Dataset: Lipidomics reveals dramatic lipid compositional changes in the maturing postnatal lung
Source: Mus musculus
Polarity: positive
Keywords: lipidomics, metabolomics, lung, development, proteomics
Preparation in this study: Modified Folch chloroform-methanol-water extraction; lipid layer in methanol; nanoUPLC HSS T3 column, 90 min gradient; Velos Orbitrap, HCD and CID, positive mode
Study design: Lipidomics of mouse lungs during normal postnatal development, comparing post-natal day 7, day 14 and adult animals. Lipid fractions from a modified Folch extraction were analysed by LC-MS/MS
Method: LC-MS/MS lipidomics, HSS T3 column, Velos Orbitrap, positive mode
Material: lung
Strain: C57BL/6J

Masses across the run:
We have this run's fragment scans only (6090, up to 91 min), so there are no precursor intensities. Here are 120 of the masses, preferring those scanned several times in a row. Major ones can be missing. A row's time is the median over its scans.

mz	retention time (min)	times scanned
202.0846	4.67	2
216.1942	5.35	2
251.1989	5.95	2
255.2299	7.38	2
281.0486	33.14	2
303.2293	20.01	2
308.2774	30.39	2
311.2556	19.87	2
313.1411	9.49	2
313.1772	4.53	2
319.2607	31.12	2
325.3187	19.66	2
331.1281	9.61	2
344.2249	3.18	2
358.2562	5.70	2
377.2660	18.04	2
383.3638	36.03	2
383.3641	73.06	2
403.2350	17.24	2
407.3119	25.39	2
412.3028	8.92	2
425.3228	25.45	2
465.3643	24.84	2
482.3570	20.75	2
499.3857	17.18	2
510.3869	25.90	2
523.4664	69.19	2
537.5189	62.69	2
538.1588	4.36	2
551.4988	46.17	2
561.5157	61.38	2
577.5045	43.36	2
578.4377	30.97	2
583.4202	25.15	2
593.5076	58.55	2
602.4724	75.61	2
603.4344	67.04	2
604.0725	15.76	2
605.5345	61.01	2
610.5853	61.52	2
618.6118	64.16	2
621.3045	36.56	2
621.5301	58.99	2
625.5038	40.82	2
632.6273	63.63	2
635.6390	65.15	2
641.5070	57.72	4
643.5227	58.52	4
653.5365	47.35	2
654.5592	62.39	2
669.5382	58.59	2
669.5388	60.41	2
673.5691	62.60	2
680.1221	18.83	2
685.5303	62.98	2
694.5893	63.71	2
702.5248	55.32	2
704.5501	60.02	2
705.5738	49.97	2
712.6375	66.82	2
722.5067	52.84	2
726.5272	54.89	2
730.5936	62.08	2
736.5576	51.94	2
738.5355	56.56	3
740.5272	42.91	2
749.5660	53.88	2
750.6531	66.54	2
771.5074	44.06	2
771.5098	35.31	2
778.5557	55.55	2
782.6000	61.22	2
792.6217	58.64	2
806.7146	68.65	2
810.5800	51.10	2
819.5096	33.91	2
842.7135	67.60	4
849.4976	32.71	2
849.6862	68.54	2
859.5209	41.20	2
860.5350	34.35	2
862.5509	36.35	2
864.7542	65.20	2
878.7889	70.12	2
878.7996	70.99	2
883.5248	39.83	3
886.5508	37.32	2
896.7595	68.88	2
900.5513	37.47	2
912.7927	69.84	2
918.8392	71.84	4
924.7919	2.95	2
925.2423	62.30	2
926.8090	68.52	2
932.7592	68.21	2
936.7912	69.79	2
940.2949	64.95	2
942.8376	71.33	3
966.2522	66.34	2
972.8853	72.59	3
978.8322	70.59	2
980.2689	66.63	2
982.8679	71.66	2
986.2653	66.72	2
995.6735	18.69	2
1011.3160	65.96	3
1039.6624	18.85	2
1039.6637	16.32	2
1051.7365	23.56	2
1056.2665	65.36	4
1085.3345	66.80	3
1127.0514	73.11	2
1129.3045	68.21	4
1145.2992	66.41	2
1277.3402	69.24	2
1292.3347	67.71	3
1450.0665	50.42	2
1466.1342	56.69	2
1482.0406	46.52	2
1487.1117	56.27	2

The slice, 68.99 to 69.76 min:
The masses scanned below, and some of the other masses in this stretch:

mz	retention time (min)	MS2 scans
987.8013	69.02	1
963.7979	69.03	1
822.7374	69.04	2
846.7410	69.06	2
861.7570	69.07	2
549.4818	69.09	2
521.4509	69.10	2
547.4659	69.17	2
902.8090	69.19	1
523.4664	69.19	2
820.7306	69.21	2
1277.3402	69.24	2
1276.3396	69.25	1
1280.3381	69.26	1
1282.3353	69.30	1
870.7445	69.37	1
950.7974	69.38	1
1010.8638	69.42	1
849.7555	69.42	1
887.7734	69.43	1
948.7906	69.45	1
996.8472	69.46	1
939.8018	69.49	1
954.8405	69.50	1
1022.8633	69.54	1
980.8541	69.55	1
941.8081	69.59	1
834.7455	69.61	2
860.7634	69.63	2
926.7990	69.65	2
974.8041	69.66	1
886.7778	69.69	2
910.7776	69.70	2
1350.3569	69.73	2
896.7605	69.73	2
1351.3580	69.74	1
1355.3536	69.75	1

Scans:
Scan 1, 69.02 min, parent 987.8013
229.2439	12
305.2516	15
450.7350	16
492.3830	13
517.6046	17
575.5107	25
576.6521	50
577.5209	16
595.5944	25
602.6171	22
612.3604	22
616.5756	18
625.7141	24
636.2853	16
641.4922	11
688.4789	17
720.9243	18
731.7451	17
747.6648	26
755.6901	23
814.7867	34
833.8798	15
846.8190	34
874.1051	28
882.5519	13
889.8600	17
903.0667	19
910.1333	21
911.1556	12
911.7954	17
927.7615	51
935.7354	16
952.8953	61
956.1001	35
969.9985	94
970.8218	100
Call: Best ion formula, uncertain: C63H107N2O6+. This ion alone may not settle the call.

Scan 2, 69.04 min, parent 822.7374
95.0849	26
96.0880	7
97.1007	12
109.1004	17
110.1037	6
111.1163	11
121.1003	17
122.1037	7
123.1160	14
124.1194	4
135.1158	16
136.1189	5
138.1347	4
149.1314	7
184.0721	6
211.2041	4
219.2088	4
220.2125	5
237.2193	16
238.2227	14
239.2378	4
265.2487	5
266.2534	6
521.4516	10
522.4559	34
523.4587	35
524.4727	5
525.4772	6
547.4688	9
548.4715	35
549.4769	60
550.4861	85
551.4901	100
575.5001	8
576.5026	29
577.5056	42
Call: Best ion formula, uncertain: C51H98NO6+. What was isolated is the M+2 isotope of that ion.

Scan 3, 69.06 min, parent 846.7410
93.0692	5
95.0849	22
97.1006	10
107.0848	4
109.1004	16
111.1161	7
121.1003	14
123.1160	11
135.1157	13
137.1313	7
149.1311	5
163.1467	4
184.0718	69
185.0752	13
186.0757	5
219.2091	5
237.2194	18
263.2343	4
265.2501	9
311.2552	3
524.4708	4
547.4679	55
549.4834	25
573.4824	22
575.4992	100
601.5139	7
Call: By mass alone: 137.1313 C10H17+, 135.1157 C10H15+, 123.1160 C9H15+, 121.1003 C9H13+, 111.1161 C8H15+, 109.1004 C8H13+, 97.1006 C7H13+, 95.0849 C7H11+.

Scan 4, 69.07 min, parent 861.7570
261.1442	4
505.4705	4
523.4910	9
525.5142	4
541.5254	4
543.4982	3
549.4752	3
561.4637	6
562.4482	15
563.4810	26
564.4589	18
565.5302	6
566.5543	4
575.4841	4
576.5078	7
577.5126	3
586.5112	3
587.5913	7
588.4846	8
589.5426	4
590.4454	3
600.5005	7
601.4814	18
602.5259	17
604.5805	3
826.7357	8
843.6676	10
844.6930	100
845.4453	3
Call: Best ion formula, uncertain: C53H101N2O6+. This ion alone may not settle the call. Some main peaks are unassigned, so the spectrum may be mixed.

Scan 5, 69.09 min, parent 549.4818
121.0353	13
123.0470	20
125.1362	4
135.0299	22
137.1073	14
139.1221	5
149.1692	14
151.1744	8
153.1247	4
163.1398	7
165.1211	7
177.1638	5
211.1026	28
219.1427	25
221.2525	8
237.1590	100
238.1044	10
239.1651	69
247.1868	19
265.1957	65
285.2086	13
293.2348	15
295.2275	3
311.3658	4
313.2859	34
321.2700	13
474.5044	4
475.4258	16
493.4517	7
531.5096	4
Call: Ion formula C35H65O4+; adduct and structure open. A better scan would help confirm this.

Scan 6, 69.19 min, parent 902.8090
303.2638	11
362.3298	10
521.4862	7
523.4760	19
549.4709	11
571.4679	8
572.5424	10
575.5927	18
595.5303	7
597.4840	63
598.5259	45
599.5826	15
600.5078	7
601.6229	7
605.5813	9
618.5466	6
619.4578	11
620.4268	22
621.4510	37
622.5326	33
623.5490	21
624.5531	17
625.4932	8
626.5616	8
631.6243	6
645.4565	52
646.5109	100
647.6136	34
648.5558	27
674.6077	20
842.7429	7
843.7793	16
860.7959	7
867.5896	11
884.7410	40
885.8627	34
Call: Best ion formula, uncertain: C57H108NO6+.

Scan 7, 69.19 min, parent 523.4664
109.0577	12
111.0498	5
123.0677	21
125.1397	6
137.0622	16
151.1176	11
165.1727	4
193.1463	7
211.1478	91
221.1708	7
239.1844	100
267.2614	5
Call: Ion formula C33H63O4+; adduct and structure open. A better scan would help confirm this.

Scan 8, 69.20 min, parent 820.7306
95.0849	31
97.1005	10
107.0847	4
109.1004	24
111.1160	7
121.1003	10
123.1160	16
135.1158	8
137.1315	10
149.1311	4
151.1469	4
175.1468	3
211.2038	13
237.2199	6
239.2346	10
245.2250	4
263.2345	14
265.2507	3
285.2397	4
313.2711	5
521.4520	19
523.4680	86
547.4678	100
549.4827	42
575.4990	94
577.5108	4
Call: [M+NH4]+ of TG 48:2, C51H94O6 (rule-based lipid annotation). Only the total of carbons and double bonds is known.
Assigned peaks: 575.4990 = C37H67O4+; 549.4827 = C35H65O4+; 547.4678 = C35H63O4+; 523.4680 = C33H63O4+; 521.4520 = C33H61O4+; 313.2711 = C19H37O3+; 263.2345 = C18H31O+; 245.2250 = C18H29+; 239.2346 = C16H31O+; 237.2199 = C16H29O+; 211.2038 = C14H27O+; 151.1469 = C11H19+; 149.1311 = C11H17+; 137.1315 = C10H17+; 135.1158 = C10H15+; 123.1160 = C9H15+; 121.1003 = C9H13+; 111.1160 = C8H15+; 109.1004 = C8H13+; 107.0847 = C8H11+; 97.1005 = C7H13+; 95.0849 = C7H11+

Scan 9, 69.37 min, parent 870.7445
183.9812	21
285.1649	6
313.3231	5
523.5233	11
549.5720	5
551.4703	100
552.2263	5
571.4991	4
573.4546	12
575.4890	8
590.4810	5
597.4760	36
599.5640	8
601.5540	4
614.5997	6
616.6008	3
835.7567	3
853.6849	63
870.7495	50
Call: Best ion formula, uncertain: C55H100NO6+.

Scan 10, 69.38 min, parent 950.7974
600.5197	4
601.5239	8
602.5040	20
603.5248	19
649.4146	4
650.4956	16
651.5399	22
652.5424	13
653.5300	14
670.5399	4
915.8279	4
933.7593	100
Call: Best ion formula, uncertain: C61H106NO6+. What was isolated is the M+2 isotope of that ion.

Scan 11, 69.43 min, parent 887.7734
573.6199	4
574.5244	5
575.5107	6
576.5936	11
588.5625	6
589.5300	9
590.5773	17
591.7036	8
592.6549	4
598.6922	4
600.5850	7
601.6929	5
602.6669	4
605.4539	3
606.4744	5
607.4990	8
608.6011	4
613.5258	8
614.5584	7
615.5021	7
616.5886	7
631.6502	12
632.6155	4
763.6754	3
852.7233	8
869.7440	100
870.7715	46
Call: Best ion formula, uncertain: C55H103N2O6+. This ion alone may not settle the call.
Assigned peaks: 870.7715 = C55H102N2O5+•; 869.7440 = C55H99NO6+•; 613.5258 = C39H69N2O3+; 607.4990 = C36H67N2O5+; 575.5107 = C36H67N2O3+

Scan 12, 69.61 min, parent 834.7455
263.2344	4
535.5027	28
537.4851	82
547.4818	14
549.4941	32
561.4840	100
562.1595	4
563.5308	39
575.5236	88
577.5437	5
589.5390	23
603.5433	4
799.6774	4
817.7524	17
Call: Ion formula C52H100NO6+; adduct and structure open. Likely class: Glycerolipids.
Assigned peaks: 589.5390 = C38H71NO3+•; 575.5236 = C37H69NO3+•; 561.4840 = C36H65O4+; 537.4851 = C34H65O4+; 535.5027 = C35H67O3+

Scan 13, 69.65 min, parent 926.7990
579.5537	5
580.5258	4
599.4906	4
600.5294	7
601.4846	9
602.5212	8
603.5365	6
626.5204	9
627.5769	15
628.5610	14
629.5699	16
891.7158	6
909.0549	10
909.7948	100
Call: Best ion formula, uncertain: C59H106NO6+. What was isolated is the M+2 isotope of that ion.

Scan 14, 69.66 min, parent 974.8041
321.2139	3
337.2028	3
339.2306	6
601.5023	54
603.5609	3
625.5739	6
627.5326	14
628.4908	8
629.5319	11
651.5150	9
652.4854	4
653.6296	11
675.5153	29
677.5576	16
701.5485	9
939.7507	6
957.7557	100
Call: Best ion formula, uncertain: C63H108NO6+. A better scan would help confirm this.
Assigned peaks: 701.5485 = C47H73O4+; 675.5153 = C44H69NO4+•; 629.5319 = C40H71NO4+•; 628.4908 = C39H66NO5+; 625.5739 = C39H77O5+; 601.5023 = C38H67NO4+•; 339.2306 = C23H31O2+

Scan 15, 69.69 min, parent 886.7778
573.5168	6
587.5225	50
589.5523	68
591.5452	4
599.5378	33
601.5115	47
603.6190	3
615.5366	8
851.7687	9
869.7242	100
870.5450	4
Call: Ion formula C56H104NO6+; adduct and structure open. Likely class: Glycerolipids.
Assigned peaks: 599.5378 = C40H71O3+; 589.5523 = C39H73O3+

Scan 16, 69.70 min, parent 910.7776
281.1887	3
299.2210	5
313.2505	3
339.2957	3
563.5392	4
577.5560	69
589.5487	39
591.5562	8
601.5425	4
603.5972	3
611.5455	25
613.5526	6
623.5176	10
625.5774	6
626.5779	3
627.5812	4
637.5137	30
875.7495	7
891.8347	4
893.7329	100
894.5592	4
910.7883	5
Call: Best ion formula, uncertain: C58H104NO6+.

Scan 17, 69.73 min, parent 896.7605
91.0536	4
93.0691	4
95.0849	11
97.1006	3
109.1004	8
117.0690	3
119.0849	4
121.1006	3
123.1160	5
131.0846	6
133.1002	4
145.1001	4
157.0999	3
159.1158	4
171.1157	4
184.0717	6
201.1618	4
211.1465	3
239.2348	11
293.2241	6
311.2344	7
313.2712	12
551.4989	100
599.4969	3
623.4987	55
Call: triacylglycerol; TG 54:6; C57H98O6; [M+NH4]+.
Assigned peaks: 623.4987 = C41H67O4+; 551.4989 = C35H67O4+; 313.2712 = C19H37O3+; 311.2344 = C22H31O+; 293.2241 = C22H29+; 239.2348 = C16H31O+; 171.1157 = C13H15+; 145.1001 = C11H13+; 131.0846 = C10H11+; 123.1160 = C9H15+; 119.0849 = C9H11+; 109.1004 = C8H13+; 95.0849 = C7H11+; 91.0536 = C7H7+

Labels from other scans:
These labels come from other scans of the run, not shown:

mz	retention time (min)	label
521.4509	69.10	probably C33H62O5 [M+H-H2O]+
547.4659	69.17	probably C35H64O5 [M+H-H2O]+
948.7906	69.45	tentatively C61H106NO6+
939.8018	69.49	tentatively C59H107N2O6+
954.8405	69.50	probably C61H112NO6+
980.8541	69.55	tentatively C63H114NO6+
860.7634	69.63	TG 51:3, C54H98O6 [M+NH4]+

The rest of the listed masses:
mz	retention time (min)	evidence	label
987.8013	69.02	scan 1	tentatively C63H107N2O6+
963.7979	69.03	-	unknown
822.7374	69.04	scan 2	perhaps an isotope peak of C51H98NO6+
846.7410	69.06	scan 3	unknown
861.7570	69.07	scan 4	tentatively C53H101N2O6+ (the spectrum may be mixed)
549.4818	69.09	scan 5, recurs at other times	probably C35H65O4+ (perhaps background, or a peak's tail)
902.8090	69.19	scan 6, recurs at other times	tentatively C57H108NO6+ (perhaps background, or a peak's tail)
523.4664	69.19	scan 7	probably C33H63O4+
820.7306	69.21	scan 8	TG 48:2, C51H94O6 [M+NH4]+
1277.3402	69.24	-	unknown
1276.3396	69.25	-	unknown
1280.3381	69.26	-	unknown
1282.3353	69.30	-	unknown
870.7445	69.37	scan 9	tentatively C55H100NO6+
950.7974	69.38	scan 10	perhaps an isotope peak of C61H106NO6+
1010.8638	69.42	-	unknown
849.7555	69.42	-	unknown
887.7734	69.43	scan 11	tentatively C55H103N2O6+
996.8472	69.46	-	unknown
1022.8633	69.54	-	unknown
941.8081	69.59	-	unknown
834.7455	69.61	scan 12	C52H100NO6+
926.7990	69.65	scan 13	perhaps an isotope peak of C59H106NO6+
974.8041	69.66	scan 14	tentatively C63H108NO6+
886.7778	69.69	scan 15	C56H104NO6+
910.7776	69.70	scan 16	tentatively C58H104NO6+
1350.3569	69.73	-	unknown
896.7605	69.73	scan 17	TG 54:6, C57H98O6 [M+NH4]+
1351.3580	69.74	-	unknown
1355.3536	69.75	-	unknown